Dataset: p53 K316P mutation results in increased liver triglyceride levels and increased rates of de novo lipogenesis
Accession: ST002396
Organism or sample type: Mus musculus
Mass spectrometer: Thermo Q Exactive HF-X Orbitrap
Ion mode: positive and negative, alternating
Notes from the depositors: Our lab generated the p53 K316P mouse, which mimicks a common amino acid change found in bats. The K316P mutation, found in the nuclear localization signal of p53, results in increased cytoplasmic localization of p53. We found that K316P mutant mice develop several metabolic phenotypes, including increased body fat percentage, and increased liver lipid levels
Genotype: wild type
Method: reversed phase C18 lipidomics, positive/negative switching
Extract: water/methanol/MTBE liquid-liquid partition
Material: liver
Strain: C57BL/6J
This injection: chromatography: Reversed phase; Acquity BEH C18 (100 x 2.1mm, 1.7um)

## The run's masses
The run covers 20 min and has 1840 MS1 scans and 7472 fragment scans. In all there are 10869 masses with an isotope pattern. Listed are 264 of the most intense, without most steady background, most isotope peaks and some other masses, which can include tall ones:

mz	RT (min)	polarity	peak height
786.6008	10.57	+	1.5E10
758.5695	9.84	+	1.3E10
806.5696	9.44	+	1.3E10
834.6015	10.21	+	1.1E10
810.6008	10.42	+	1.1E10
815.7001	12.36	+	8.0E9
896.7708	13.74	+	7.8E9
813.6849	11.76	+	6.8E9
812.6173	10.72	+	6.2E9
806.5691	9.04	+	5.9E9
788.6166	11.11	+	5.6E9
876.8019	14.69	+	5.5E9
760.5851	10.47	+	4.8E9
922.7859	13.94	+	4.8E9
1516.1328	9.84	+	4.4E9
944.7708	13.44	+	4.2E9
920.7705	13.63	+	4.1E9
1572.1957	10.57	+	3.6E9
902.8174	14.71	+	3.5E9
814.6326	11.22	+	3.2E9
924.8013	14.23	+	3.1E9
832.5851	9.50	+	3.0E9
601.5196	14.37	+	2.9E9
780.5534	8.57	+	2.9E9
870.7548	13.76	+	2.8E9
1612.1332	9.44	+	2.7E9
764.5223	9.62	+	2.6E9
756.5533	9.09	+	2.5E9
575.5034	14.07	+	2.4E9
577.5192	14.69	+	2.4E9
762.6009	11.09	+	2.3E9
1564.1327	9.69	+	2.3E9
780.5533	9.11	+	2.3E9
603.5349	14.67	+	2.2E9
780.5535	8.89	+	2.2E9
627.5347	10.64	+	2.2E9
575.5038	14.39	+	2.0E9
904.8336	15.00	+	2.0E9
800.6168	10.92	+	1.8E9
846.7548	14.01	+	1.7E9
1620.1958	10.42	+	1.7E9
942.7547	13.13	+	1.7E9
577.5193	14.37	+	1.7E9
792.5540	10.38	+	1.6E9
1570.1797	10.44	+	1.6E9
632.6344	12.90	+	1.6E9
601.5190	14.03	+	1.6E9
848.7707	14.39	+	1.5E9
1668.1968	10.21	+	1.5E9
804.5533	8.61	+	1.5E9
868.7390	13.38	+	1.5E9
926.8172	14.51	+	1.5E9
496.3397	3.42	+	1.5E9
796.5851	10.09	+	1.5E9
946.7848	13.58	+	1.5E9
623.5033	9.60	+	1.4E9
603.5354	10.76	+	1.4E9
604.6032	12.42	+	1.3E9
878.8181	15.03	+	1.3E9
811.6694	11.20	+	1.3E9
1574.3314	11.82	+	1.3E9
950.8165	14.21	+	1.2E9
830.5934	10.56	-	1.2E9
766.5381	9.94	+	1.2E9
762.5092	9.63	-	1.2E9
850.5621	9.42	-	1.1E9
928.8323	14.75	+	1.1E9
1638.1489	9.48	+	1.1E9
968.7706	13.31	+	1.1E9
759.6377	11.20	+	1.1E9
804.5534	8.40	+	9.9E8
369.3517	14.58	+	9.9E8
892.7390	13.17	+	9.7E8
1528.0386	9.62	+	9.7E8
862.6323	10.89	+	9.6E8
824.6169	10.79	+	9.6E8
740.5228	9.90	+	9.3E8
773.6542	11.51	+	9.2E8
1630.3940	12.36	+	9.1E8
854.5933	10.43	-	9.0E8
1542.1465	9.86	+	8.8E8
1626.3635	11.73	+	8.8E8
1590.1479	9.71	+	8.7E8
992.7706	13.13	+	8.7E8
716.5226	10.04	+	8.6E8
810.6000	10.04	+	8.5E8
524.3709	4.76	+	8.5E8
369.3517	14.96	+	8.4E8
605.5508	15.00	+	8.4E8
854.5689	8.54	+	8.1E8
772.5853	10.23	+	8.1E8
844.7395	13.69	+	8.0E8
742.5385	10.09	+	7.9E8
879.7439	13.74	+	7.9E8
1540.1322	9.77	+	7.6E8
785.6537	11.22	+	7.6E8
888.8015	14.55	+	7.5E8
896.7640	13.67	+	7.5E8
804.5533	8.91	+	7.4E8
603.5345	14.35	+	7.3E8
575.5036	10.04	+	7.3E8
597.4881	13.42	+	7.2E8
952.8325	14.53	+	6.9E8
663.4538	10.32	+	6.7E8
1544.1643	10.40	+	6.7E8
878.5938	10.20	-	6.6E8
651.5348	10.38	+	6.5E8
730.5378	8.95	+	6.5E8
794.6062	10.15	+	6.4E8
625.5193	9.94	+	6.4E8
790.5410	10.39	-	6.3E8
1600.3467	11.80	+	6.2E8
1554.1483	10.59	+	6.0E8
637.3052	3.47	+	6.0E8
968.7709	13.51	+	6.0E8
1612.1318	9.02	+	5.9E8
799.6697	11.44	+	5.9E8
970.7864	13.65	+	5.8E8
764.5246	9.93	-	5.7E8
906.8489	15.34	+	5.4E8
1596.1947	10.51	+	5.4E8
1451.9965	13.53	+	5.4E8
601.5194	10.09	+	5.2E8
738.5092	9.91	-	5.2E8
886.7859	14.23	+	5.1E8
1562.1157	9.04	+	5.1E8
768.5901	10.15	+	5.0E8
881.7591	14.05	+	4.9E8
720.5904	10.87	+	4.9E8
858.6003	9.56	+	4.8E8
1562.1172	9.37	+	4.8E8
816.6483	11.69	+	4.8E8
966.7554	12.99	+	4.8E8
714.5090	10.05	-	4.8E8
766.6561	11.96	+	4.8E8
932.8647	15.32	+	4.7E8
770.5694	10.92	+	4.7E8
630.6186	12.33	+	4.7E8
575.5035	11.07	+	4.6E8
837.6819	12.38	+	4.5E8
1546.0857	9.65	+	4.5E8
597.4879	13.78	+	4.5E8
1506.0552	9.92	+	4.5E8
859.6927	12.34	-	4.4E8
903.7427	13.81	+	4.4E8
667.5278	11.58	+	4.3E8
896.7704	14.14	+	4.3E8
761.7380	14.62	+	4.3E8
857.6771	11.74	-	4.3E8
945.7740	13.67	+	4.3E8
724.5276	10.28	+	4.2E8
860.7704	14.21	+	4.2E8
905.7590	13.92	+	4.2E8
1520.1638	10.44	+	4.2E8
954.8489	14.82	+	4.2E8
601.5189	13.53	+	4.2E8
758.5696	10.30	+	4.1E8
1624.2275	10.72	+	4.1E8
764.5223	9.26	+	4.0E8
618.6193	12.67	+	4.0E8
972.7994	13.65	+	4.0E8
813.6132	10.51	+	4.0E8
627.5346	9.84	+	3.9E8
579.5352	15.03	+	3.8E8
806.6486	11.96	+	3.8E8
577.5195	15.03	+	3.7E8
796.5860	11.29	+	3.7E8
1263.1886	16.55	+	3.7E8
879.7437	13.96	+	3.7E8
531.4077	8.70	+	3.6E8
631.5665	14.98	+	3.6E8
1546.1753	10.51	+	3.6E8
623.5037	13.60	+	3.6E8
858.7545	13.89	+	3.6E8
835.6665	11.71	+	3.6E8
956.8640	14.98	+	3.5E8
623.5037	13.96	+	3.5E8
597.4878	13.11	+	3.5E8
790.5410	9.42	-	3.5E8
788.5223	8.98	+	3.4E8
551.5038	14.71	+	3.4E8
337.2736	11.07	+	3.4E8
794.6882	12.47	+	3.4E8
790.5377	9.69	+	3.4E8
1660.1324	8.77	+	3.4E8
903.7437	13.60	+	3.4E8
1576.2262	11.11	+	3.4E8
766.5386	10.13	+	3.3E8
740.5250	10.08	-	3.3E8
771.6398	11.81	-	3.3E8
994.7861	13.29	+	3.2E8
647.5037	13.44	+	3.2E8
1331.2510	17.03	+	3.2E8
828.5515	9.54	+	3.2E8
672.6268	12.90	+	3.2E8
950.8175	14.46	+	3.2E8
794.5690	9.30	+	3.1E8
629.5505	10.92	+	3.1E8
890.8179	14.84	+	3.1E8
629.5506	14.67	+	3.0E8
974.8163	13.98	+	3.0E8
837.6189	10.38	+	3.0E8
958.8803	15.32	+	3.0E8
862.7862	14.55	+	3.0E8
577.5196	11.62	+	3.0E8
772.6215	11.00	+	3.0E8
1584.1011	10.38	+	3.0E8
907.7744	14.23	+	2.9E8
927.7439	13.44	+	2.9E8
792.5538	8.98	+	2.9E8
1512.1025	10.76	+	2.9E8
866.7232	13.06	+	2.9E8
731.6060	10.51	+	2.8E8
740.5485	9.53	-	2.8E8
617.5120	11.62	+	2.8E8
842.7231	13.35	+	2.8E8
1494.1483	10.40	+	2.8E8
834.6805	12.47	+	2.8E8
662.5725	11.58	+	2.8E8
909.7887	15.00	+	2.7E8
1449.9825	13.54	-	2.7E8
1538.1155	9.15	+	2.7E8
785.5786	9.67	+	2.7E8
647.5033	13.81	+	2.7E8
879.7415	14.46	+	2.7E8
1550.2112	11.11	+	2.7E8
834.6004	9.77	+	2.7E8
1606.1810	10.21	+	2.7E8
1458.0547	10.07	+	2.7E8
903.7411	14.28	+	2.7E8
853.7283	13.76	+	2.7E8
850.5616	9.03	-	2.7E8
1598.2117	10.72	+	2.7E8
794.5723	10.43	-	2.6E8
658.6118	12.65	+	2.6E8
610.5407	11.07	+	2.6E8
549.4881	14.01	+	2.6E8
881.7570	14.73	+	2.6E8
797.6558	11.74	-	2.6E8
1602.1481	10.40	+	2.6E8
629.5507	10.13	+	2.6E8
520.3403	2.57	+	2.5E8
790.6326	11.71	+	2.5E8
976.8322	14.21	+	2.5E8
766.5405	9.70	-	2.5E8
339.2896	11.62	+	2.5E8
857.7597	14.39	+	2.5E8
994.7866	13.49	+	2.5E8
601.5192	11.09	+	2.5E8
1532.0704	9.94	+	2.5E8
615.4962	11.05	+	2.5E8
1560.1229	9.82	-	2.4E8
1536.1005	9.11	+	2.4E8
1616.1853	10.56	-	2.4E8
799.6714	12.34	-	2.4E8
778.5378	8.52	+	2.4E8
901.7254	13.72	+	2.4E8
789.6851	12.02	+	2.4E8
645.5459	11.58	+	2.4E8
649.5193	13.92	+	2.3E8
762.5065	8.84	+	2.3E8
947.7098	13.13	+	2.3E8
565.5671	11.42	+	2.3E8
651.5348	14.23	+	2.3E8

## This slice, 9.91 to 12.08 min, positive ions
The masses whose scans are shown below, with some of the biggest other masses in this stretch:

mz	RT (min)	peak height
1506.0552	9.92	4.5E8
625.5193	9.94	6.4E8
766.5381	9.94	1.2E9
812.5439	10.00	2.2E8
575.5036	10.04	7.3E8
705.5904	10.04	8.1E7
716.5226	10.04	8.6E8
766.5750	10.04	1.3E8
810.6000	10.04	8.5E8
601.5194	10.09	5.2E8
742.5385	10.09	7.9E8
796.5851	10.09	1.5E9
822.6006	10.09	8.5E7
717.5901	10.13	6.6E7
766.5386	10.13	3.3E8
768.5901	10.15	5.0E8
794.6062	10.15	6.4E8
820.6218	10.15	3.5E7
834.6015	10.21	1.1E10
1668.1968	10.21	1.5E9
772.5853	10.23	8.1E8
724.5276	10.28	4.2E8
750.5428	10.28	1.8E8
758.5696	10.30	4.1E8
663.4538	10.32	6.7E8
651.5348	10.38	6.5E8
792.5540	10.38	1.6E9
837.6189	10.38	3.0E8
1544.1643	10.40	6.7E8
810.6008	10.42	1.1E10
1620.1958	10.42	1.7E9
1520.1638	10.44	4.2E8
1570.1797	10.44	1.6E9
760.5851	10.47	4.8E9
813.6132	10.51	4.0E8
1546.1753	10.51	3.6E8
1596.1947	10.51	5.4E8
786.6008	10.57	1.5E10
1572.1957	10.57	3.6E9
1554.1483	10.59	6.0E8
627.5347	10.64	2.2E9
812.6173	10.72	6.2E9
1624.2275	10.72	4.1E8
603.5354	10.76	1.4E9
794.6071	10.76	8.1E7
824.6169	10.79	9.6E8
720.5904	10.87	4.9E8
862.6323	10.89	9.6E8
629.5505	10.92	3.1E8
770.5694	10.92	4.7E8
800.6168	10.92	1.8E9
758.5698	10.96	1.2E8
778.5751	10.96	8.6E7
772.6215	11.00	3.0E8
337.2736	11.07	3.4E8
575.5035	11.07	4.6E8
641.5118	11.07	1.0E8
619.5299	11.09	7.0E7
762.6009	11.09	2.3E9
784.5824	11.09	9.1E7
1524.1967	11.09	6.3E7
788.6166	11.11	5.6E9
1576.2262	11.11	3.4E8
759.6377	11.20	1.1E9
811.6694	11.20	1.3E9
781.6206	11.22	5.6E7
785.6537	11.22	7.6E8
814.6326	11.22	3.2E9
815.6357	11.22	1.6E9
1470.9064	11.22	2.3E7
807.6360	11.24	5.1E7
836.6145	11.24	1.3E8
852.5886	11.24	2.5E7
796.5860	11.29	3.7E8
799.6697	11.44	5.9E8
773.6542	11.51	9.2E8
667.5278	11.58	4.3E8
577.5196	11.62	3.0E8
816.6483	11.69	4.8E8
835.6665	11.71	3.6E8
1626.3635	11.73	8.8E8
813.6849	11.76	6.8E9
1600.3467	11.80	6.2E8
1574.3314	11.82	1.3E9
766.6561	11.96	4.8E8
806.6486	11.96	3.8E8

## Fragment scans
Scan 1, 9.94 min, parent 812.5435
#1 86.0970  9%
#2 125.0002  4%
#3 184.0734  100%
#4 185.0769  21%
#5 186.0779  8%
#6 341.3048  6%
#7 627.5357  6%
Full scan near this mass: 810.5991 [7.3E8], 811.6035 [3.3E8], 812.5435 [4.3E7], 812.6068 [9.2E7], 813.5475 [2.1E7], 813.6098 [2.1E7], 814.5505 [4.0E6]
Ion formula C44H79NO10P+; adduct and structure open. Estimated probability 0.97. Class: Glycerophospholipids.
Peak formulas, by exact mass: 86.0970 = C5H12N+; 125.0002 = C2H6O4P+; 184.0734 = C5H15NO4P+; 627.5357 = C41H71O4+

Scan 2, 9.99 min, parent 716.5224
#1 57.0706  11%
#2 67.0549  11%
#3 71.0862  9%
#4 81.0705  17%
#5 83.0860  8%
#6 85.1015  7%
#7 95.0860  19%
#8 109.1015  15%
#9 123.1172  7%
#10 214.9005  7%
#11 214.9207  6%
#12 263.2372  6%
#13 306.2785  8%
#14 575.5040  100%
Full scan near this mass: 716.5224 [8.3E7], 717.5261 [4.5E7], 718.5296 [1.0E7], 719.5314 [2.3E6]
[M+H]+ of PE 34:2, C39H74NO8P (rule-based lipid annotation).
Peak formulas, by exact mass: 57.0706 = C4H9+; 67.0549 = C5H7+; 71.0862 = C5H11+; 81.0705 = C6H9+; 83.0860 = C6H11+; 85.1015 = C6H13+; 95.0860 = C7H11+; 109.1015 = C8H13+; 123.1172 = C9H15+; 263.2372 = C18H31O+; 575.5040 = C37H67O4+

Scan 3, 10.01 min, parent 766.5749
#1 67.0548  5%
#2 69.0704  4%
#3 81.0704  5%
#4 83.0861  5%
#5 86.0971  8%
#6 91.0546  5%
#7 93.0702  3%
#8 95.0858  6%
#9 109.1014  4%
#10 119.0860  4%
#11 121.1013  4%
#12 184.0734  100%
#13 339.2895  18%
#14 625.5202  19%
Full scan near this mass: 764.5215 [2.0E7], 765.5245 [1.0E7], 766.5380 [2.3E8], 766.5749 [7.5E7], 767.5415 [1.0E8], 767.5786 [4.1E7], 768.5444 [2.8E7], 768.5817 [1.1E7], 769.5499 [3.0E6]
Ion formula C44H81NO7P+; adduct and structure open. Estimated probability 0.90. Class: Glycerophospholipids.
Peak formulas, by exact mass: 67.0548 = C5H7+; 81.0704 = C6H9+; 83.0861 = C6H11+; 86.0971 = C5H12N+; 91.0546 = C7H7+; 95.0858 = C7H11+; 184.0734 = C5H15NO4P+; 339.2895 = C21H39O3+

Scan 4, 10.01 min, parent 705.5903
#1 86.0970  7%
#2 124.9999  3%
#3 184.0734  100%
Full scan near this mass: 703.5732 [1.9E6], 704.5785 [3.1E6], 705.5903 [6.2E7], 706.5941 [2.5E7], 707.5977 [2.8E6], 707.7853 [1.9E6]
Lipid: SM 34:0;O2 (C39H81N2O6P, [M+H]+). Only the total of carbons and double bonds is known.
Peak formulas, by exact mass: 86.0970 = C5H12N+; 184.0734 = C5H15NO4P+

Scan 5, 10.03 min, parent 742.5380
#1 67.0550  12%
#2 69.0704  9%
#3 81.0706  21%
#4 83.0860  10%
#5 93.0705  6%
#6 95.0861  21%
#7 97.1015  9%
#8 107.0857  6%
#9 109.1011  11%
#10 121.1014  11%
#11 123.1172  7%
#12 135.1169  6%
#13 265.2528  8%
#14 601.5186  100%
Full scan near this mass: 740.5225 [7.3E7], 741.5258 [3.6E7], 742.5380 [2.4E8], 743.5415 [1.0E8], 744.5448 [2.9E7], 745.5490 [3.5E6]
[M+H]+ of PE 36:3, C41H76NO8P (rule-based lipid annotation).
Peak formulas, by exact mass: 67.0550 = C5H7+; 69.0704 = C5H9+; 81.0706 = C6H9+; 83.0860 = C6H11+; 93.0705 = C7H9+; 95.0861 = C7H11+; 97.1015 = C7H13+; 107.0857 = C8H11+; 109.1011 = C8H13+; 121.1014 = C9H13+; 123.1172 = C9H15+; 135.1169 = C10H15+; 265.2528 = C18H33O+

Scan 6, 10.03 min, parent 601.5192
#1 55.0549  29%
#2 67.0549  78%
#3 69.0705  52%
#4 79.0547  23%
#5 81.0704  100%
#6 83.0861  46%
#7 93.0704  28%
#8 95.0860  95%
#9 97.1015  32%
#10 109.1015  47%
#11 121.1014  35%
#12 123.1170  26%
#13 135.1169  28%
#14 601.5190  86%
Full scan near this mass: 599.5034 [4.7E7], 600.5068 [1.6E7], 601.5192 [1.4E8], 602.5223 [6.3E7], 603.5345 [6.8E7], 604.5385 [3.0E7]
Ion formula C39H69O4+; adduct and structure open. Estimated probability 0.99. Class: Glycerolipids.
Peak formulas, by exact mass: 55.0549 = C4H7+; 67.0549 = C5H7+; 69.0705 = C5H9+; 79.0547 = C6H7+; 81.0704 = C6H9+; 83.0861 = C6H11+; 93.0704 = C7H9+; 95.0860 = C7H11+; 97.1015 = C7H13+; 109.1015 = C8H13+; 121.1014 = C9H13+; 123.1170 = C9H15+; 135.1169 = C10H15+; 601.5190 = C39H69O4+ precursor

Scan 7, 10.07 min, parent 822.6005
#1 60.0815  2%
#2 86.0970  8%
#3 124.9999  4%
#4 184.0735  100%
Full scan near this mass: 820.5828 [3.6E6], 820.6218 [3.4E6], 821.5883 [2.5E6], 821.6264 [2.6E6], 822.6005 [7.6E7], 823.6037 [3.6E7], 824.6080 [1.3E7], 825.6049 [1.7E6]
Ion formula C47H85NO8P+; adduct and structure open. Estimated probability 0.99. Class: Glycerophospholipids.
Peak formulas, by exact mass: 86.0970 = C5H12N+; 184.0735 = C5H15NO4P+

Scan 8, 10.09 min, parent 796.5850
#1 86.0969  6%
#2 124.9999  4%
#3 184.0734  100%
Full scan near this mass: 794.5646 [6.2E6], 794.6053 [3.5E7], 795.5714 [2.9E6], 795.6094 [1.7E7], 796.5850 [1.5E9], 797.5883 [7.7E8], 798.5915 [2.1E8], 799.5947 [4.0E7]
Ion formula C45H83NO8P+; adduct and structure open. Estimated probability 1.00. Class: Glycerophospholipids.
Peak formulas, by exact mass: 86.0969 = C5H12N+; 184.0734 = C5H15NO4P+

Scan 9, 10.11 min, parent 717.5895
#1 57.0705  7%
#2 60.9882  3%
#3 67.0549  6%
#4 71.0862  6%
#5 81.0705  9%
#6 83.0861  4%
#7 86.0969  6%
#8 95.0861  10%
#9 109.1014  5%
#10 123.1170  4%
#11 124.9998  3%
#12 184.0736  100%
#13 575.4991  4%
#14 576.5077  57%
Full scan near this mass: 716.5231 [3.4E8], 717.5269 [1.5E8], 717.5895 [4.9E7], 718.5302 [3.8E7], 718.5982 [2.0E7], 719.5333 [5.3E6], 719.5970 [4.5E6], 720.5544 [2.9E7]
Likely formula C40H81N2O6P ([M+H]+, ion C40H82N2O6P+). Estimated probability 0.95. Class: Sphingolipids.
Peak formulas, by exact mass: 57.0705 = C4H9+; 67.0549 = C5H7+; 71.0862 = C5H11+; 81.0705 = C6H9+; 86.0969 = C5H12N+; 95.0861 = C7H11+; 109.1014 = C8H13+; 123.1170 = C9H15+; 184.0736 = C5H15NO4P+

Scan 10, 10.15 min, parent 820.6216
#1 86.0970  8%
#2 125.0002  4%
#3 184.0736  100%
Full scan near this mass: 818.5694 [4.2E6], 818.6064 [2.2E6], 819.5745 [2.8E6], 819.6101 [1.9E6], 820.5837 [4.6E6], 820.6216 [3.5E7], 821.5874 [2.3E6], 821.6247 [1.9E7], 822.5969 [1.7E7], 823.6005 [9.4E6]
Likely formula C48H86NO7P ([M+H]+, ion C48H87NO7P+). Estimated probability 0.92. Class: Glycerophospholipids.
Peak formulas, by exact mass: 86.0970 = C5H12N+; 125.0002 = C2H6O4P+; 184.0736 = C5H15NO4P+

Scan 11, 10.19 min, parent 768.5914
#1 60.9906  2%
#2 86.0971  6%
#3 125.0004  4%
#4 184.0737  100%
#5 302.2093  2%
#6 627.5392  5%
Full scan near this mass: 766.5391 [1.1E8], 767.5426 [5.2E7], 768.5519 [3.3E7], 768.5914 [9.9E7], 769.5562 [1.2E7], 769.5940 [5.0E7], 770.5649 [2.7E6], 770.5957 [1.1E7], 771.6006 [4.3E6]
Level 3: PC O-36:4 | C44H82NO7P | [M+H]+. Sum composition; the individual chains are not resolved.
Peak formulas, by exact mass: 86.0971 = C5H12N+; 184.0737 = C5H15NO4P+; 627.5392 = C41H71O4+

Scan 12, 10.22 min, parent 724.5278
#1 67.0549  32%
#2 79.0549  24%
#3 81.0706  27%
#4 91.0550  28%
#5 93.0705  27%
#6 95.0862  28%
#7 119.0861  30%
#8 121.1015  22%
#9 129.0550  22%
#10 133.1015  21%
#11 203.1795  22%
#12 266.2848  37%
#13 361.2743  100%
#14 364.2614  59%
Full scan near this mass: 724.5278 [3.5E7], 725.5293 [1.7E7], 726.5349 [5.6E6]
Ion formula C41H75NO7P+; adduct and structure open. Estimated probability 1.00. Class: Glycerophospholipids.
Peak formulas, by exact mass: 67.0549 = C5H7+; 79.0549 = C6H7+; 81.0706 = C6H9+; 91.0550 = C7H7+; 93.0705 = C7H9+; 95.0862 = C7H11+; 119.0861 = C9H11+; 121.1015 = C9H13+; 129.0550 = C6H9O3+; 133.1015 = C10H13+; 203.1795 = C15H23+; 266.2848 = C18H36N+; 361.2743 = C23H37O3+; 364.2614 = C18H39NO4P+

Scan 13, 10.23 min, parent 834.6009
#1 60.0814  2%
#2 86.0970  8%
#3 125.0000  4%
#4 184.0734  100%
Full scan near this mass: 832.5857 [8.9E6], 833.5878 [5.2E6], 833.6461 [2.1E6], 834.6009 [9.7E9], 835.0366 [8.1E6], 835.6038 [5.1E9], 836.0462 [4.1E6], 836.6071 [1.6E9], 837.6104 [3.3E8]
[M+H]+ of PC 40:6, C48H84NO8P. Estimated probability 0.98.
Peak formulas, by exact mass: 86.0970 = C5H12N+; 184.0734 = C5H15NO4P+

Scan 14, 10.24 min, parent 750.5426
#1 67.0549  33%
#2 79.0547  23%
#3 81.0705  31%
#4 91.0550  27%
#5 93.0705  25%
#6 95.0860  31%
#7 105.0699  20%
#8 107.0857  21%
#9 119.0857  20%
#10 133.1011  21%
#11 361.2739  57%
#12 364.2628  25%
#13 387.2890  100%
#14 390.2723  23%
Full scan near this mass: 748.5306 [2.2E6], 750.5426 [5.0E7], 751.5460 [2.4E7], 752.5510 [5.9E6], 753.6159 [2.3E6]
Ion formula C43H77NO7P+; adduct and structure open. Estimated probability 0.96. Class: Glycerophospholipids.
Peak formulas, by exact mass: 67.0549 = C5H7+; 79.0547 = C6H7+; 81.0705 = C6H9+; 91.0550 = C7H7+; 93.0705 = C7H9+; 95.0860 = C7H11+; 105.0699 = C8H9+; 107.0857 = C8H11+; 119.0857 = C9H11+; 133.1011 = C10H13+; 361.2739 = C23H37O3+; 364.2628 = C18H39NO4P+

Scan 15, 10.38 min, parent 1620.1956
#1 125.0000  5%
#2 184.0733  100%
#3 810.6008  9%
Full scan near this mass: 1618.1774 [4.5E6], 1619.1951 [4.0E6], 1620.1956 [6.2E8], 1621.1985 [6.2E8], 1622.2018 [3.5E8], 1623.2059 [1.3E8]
Probably PC 38:4, C46H84NO8P, as [2M+H]+. This ion alone may not settle the call. Estimated probability 0.87.
Peak formulas, by exact mass: 125.0000 = C2H6O4P+; 184.0733 = C5H15NO4P+

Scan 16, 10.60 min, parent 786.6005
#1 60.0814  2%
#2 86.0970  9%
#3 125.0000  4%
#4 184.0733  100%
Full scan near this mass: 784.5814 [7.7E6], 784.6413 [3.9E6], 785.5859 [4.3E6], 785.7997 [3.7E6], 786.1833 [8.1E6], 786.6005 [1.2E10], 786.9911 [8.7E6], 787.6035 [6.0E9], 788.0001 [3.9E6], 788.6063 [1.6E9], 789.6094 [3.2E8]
phosphatidylcholine; PC 36:2; C44H84NO8P; [M+H]+.
Peak formulas, by exact mass: 86.0970 = C5H12N+; 125.0000 = C2H6O4P+; 184.0733 = C5H15NO4P+

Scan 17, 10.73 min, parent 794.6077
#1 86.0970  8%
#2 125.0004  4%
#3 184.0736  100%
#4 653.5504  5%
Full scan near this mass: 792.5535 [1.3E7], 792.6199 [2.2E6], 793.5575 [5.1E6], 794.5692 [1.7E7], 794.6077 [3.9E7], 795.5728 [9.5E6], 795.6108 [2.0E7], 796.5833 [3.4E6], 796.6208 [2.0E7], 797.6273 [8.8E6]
ether phosphatidylcholine; PC O-38:5; C46H84NO7P; [M+H]+.
Peak formulas, by exact mass: 86.0970 = C5H12N+; 184.0736 = C5H15NO4P+

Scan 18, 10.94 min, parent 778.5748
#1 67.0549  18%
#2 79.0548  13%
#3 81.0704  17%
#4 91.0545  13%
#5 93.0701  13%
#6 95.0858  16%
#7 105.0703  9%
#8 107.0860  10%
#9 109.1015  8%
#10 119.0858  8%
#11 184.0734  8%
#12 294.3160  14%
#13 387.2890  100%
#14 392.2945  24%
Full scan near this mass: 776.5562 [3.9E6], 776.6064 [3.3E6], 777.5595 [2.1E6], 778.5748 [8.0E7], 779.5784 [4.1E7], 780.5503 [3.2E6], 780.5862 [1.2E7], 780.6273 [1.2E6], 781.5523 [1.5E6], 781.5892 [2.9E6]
Ion formula C45H81NO7P+; adduct and structure open. Estimated probability 1.00. Class: Glycerophospholipids.
Peak formulas, by exact mass: 67.0549 = C5H7+; 79.0548 = C6H7+; 81.0704 = C6H9+; 91.0545 = C7H7+; 93.0701 = C7H9+; 95.0858 = C7H11+; 105.0703 = C8H9+; 107.0860 = C8H11+; 109.1015 = C8H13+; 119.0858 = C9H11+; 184.0734 = C5H15NO4P+; 294.3160 = C20H40N+; 392.2945 = C20H43NO4P+

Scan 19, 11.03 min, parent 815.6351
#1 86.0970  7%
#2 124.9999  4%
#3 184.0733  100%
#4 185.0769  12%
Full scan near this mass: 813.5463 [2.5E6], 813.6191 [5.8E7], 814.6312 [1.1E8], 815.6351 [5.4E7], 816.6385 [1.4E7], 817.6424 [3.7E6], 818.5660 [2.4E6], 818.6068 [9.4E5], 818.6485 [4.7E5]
Probably PC 38:2, C46H88NO8P, as [M+H]+. What was isolated is the M+1 isotope of that ion. Estimated probability 0.90.

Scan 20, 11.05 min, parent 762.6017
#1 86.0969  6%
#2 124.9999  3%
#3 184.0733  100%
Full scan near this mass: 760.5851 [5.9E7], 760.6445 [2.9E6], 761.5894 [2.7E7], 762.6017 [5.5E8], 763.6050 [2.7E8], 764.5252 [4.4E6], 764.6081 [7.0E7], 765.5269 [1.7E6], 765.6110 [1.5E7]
[M+H]+ of PC 34:0, C42H84NO8P. Estimated probability 0.94.
Peak formulas, by exact mass: 86.0969 = C5H12N+; 184.0733 = C5H15NO4P+

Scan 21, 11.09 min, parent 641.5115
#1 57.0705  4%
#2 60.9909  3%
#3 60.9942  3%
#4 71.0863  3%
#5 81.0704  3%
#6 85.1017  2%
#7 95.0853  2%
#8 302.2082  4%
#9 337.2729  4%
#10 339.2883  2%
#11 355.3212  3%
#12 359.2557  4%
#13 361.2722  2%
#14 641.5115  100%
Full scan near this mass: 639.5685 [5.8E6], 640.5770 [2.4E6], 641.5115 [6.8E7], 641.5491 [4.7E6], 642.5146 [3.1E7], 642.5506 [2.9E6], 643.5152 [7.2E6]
Best ion formula, uncertain: C39H70NaO5+.
Peak formulas, by exact mass: 57.0705 = C4H9+; 71.0863 = C5H11+; 81.0704 = C6H9+; 85.1017 = C6H13+; 95.0853 = C7H11+; 337.2729 = C19H38NaO3+; 339.2883 = C19H40NaO3+; 355.3212 = C22H43O3+; 359.2557 = C21H36NaO3+; 361.2722 = C21H38NaO3+; 641.5115 = C39H70NaO5+ precursor

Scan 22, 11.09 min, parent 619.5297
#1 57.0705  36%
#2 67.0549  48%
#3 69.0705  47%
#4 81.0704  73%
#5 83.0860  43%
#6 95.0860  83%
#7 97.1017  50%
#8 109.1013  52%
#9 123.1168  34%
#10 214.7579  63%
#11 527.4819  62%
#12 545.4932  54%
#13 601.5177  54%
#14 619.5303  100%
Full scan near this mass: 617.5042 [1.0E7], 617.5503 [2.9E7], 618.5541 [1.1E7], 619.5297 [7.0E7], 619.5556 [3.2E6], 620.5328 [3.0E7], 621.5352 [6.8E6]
Best ion formula, uncertain: C39H71O5+.
Peak formulas, by exact mass: 57.0705 = C4H9+; 67.0549 = C5H7+; 69.0705 = C5H9+; 81.0704 = C6H9+; 83.0860 = C6H11+; 95.0860 = C7H11+; 97.1017 = C7H13+; 109.1013 = C8H13+; 123.1168 = C9H15+; 545.4932 = C36H65O3+ (loss of C3H6O2); 619.5303 = C39H71O5+ precursor

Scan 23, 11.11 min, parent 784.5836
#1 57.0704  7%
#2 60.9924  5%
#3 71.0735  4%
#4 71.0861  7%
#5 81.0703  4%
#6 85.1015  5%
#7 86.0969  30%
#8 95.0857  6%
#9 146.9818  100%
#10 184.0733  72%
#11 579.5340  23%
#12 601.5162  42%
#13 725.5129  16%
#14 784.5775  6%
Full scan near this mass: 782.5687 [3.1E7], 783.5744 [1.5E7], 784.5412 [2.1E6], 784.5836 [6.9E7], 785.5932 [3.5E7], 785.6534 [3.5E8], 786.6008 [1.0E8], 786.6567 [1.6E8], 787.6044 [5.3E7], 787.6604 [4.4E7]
Appears at about the same time as scan 20, and the two masses fit one molecule, C42H84NO8P, as [M+H]+ there and [M+Na]+ here. The ion is then C42H84NNaO8P+.
Peak formulas, by exact mass: 57.0704 = C4H9+; 60.9924 = CHO3+; 71.0861 = C5H11+; 81.0703 = C6H9+; 85.1015 = C6H13+; 86.0969 = C5H12N+; 95.0857 = C7H11+; 146.9818 = C2H5NaO4P+; 579.5340 = C35H72NaO4+; 725.5129 = C39H75NaO8P+ (loss of C3H9N); 784.5775 = C42H84NNaO8P+ precursor

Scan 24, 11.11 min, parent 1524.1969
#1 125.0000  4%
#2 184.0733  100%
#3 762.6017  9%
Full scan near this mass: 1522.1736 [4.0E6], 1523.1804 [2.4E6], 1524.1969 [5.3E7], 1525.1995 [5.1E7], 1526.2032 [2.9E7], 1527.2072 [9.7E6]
Appears at about the same time as scan 20, and together they fit one molecule, C42H84NO8P, as [M+H]+ there and [2M+H]+ here. A weak lead: PC 34:0, C42H84NO8P, [2M+H]+. This ion alone may not settle the call. Estimated probability 0.62.
Peak formulas, by exact mass: 184.0733 = C5H15NO4P+

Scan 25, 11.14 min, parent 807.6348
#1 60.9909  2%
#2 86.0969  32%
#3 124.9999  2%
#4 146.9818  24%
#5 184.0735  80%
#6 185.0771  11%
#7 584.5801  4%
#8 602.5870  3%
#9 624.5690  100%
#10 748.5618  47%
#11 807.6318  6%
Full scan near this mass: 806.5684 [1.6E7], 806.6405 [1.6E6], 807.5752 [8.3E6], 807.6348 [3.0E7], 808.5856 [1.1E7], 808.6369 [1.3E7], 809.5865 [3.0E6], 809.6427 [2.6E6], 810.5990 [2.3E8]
A weak lead: SM 40:2;O2, C45H89N2O6P, [M+Na]+. Estimated probability 0.51.
Peak formulas, by exact mass: 86.0969 = C5H12N+; 146.9818 = C2H5NaO4P+; 624.5690 = C40H75NNaO2+; 748.5618 = C42H80NNaO6P+ (loss of C3H9N); 807.6318 = C45H89N2NaO6P+ precursor

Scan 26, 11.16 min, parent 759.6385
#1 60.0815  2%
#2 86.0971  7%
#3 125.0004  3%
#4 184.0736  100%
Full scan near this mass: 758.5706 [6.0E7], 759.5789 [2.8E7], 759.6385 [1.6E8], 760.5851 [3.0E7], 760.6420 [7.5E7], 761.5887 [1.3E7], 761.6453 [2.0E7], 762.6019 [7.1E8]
SM 38:1;O2, C43H87N2O6P, [M+H]+; sphingomyelin by its class-specific fragments.
Peak formulas, by exact mass: 86.0971 = C5H12N+; 184.0736 = C5H15NO4P+

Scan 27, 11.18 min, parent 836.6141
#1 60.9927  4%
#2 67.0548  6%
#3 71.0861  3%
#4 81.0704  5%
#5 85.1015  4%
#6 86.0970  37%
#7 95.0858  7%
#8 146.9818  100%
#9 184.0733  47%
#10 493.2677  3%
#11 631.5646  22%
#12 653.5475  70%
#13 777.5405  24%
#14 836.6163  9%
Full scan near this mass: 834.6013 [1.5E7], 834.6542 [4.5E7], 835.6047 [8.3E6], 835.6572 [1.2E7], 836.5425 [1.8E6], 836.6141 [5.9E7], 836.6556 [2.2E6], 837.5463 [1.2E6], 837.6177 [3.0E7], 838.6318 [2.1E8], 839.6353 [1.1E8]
Likely formula C46H88NO8P ([M+Na]+, ion C46H88NNaO8P+). Estimated probability 0.86. Class: Glycerophospholipids.
Peak formulas, by exact mass: 67.0548 = C5H7+; 81.0704 = C6H9+; 86.0970 = C5H12N+; 95.0858 = C7H11+; 146.9818 = C2H5NaO4P+; 631.5646 = C39H76NaO4+; 777.5405 = C43H79NaO8P+ (loss of C3H9N); 836.6163 = C46H88NNaO8P+ precursor

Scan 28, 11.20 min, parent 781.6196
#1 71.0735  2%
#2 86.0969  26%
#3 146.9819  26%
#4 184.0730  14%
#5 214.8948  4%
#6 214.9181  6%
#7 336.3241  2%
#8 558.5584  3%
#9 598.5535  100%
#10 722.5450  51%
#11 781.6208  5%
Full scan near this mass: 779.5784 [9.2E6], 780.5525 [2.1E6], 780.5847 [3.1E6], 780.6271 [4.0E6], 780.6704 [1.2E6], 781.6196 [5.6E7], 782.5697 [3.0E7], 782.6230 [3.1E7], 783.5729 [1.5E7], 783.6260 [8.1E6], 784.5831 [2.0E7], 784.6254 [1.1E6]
Appears at about the same time as scan 26, and the two masses fit one molecule, C43H87N2O6P, as [M+H]+ there and [M+Na]+ here. That would make the ion C43H87N2NaO6P+.
Peak formulas, by exact mass: 86.0969 = C5H12N+; 146.9819 = C2H5NaO4P+; 598.5535 = C38H73NNaO2+; 781.6208 = C43H87N2NaO6P+ precursor

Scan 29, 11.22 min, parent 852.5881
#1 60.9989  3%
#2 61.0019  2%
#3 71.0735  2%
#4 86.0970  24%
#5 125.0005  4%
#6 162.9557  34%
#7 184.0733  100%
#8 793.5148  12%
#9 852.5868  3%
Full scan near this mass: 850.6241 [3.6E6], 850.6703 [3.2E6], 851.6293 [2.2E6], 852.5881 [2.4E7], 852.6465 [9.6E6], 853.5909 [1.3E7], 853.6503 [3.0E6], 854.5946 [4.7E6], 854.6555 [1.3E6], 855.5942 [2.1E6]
Elutes with scan 27, and together they fit one molecule, C46H88NO8P, as [M+Na]+ there and [M+K]+ here. [M+K]+ of PC 38:2, C46H88NO8P. This ion alone may not settle the call. Estimated probability 0.92.
Peak formulas, by exact mass: 86.0970 = C5H12N+; 162.9557 = C2H5KO4P+; 793.5148 = C43H79KO8P+ (loss of C3H9N); 852.5868 = C46H88KNO8P+ precursor

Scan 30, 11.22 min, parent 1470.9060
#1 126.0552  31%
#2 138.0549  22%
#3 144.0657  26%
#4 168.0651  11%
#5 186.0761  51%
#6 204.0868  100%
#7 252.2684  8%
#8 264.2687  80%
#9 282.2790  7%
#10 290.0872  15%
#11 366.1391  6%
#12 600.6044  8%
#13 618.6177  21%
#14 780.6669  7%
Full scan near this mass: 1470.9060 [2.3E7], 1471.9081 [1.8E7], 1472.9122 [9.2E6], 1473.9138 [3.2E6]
Fragments with one fitting formula: 144.0657 C6H10NO3+, 126.0552 C6H8NO2+. Formula: undetermined. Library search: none.

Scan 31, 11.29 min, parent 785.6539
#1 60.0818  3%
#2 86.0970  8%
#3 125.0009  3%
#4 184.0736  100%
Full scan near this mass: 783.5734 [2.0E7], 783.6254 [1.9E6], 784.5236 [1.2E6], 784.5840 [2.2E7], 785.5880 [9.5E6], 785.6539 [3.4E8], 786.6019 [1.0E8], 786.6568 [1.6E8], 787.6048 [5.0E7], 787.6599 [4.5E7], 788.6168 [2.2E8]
Elutes with scan 25, and together they fit one molecule, C45H89N2O6P, as [M+Na]+ there and [M+H]+ here. [M+H]+ of SM 40:2;O2, C45H89N2O6P (rule-based lipid annotation). Only the total of carbons and double bonds is known.
Peak formulas, by exact mass: 86.0970 = C5H12N+; 184.0736 = C5H15NO4P+

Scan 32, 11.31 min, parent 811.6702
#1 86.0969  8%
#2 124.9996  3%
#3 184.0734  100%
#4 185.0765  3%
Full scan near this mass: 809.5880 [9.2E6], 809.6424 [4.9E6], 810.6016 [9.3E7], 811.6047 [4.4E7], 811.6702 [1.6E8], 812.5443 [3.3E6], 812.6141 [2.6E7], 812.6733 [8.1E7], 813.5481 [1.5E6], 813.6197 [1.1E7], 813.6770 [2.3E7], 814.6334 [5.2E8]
Fragments are those of a sphingomyelin. Mass fits SM 42:3;O2, C47H91N2O6P, as [M+H]+.
Peak formulas, by exact mass: 86.0969 = C5H12N+; 184.0734 = C5H15NO4P+

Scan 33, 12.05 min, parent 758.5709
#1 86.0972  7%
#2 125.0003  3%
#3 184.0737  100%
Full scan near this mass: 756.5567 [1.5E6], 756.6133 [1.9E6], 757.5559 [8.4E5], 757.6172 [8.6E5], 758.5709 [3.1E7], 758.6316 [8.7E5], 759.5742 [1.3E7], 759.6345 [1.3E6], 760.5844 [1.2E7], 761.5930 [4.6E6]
[M+H]+ of PC 34:2, C42H80NO8P. Estimated probability 0.97.
Peak formulas, by exact mass: 86.0972 = C5H12N+; 184.0737 = C5H15NO4P+

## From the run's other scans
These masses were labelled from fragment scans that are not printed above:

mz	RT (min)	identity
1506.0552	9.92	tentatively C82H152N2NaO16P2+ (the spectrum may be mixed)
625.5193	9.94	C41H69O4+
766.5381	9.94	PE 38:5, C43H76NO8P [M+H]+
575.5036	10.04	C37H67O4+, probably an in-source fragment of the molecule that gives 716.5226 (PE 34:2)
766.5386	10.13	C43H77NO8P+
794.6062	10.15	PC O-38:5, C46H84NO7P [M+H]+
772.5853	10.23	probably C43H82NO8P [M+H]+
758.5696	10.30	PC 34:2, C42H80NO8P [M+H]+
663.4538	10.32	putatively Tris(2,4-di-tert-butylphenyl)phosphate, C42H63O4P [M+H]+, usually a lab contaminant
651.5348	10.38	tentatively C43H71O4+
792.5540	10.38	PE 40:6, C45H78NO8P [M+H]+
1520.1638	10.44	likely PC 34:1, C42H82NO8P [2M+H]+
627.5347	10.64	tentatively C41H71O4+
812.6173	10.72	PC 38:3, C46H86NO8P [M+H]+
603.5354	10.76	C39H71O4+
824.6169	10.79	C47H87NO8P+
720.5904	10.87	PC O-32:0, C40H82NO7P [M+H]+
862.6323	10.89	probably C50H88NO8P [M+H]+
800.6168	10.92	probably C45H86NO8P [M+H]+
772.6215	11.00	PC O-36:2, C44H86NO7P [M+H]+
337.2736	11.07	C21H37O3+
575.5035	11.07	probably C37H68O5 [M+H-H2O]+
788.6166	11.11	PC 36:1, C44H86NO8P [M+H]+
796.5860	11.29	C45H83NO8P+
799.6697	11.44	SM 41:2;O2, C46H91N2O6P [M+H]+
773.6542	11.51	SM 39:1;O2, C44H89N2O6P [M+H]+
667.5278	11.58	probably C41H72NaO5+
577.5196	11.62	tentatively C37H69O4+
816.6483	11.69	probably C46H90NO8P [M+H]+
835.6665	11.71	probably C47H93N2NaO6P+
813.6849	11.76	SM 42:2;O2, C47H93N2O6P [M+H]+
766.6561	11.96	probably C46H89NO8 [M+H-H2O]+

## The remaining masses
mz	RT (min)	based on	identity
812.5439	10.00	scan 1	C44H79NO10P+
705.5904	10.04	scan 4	SM 34:0;O2, C39H81N2O6P [M+H]+
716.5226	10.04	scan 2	PE 34:2, C39H74NO8P [M+H]+
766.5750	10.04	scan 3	C44H81NO7P+
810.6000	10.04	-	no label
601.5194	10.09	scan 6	C39H69O4+
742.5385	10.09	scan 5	PE 36:3, C41H76NO8P [M+H]+
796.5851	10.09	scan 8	C45H83NO8P+
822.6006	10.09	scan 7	C47H85NO8P+
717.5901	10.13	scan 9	probably C40H81N2O6P [M+H]+
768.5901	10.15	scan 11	PC O-36:4, C44H82NO7P [M+H]+
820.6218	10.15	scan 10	probably C48H86NO7P [M+H]+
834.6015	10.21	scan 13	PC 40:6, C48H84NO8P [M+H]+
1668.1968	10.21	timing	probably [2M+H]+ of the molecule that gives 834.6015 (PC 40:6)
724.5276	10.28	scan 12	C41H75NO7P+
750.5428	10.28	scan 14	C43H77NO7P+
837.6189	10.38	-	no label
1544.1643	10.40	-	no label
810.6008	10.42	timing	probably [M+H]+ of the molecule that gives 1620.1958 (likely PC 38:4)
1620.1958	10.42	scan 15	likely PC 38:4, C46H84NO8P [2M+H]+
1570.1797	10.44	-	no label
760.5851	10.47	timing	probably [M+H]+ of the molecule that gives 1520.1638 (likely PC 34:1)
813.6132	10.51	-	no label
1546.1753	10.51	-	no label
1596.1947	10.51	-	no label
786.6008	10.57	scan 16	PC 36:2, C44H84NO8P [M+H]+
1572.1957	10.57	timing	probably [2M+H]+ of the molecule that gives 786.6008 (PC 36:2)
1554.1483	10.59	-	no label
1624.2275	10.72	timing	probably [2M+H]+ of the molecule that gives 812.6173 (PC 38:3)
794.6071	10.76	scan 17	PC O-38:5, C46H84NO7P [M+H]+
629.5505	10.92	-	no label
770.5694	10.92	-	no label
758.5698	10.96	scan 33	PC 34:2, C42H80NO8P [M+H]+
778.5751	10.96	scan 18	C45H81NO7P+
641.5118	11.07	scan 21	tentatively C39H70NaO5+
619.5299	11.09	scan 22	tentatively C39H71O5+
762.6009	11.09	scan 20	PC 34:0, C42H84NO8P [M+H]+
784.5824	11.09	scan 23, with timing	probably [M+Na]+ of the molecule that gives 762.6009 (PC 34:0)
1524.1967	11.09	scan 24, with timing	probably [2M+H]+ of the molecule that gives 762.6009 (PC 34:0)
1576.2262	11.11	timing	probably [2M+H]+ of the molecule that gives 788.6166 (PC 36:1)
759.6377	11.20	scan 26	SM 38:1;O2, C43H87N2O6P [M+H]+
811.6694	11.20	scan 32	SM 42:3;O2, C47H91N2O6P [M+H]+
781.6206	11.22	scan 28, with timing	probably [M+Na]+ of the molecule that gives 759.6377 (SM 38:1;O2)
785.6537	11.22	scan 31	SM 40:2;O2, C45H89N2O6P [M+H]+
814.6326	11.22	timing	probably [M+H]+ of the molecule that gives 852.5886 (likely PC 38:2)
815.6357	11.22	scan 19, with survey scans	probably an isotope peak of 814.6326
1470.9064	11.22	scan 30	no label
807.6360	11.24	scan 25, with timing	probably [M+Na]+ of the molecule that gives 785.6537 (SM 40:2;O2)
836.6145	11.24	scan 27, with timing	probably [M+Na]+ of the molecule that gives 852.5886 (likely PC 38:2)
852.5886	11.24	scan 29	likely PC 38:2, C46H88NO8P [M+K]+
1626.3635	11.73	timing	probably [2M+H]+ of the molecule that gives 813.6849 (SM 42:2;O2)
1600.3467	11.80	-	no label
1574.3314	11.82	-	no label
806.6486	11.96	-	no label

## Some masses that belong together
- At 10.04 min, 2 masses probably come from one molecule, PE 34:2 (C39H74NO8P): 716.5226 [M+H]+ and 575.5036 fragment.
- At 10.21 min, 2 masses probably come from one molecule, PC 40:6 (C48H84NO8P): 834.6015 [M+H]+ and 1668.1968 [2M+H]+.
- At 10.42 min, 2 masses probably come from one molecule, likely PC 38:4 (C46H84NO8P): 1620.1958 [2M+H]+ and 810.6008 [M+H]+.
- At 10.44 min, 2 masses probably come from one molecule, likely PC 34:1 (C42H82NO8P): 1520.1638 [2M+H]+ and 760.5851 [M+H]+.
- At 10.57 min, 2 masses probably come from one molecule, PC 36:2 (C44H84NO8P): 786.6008 [M+H]+ and 1572.1957 [2M+H]+.
- At 10.72 min, 2 masses probably come from one molecule, PC 38:3 (C46H86NO8P): 812.6173 [M+H]+ and 1624.2275 [2M+H]+.
- At 11.09 min, 3 masses probably come from one molecule, PC 34:0 (C42H84NO8P): 762.6009 [M+H]+, 784.5824 [M+Na]+ and 1524.1967 [2M+H]+.
- At 11.11 min, 2 masses probably come from one molecule, PC 36:1 (C44H86NO8P): 788.6166 [M+H]+ and 1576.2262 [2M+H]+.
- At 11.20 min, 2 masses probably come from one molecule, SM 38:1;O2 (C43H87N2O6P): 759.6377 [M+H]+ and 781.6206 [M+Na]+.
- At 11.22 min, 2 masses probably come from one molecule, SM 40:2;O2 (C45H89N2O6P): 785.6537 [M+H]+ and 807.6360 [M+Na]+.
- At 11.24 min, 3 masses probably come from one molecule, likely PC 38:2 (C46H88NO8P): 852.5886 [M+K]+, 814.6326 [M+H]+ and 836.6145 [M+Na]+.
- At 11.76 min, 2 masses probably come from one molecule, SM 42:2;O2 (C47H93N2O6P): 813.6849 [M+H]+ and 1626.3635 [2M+H]+.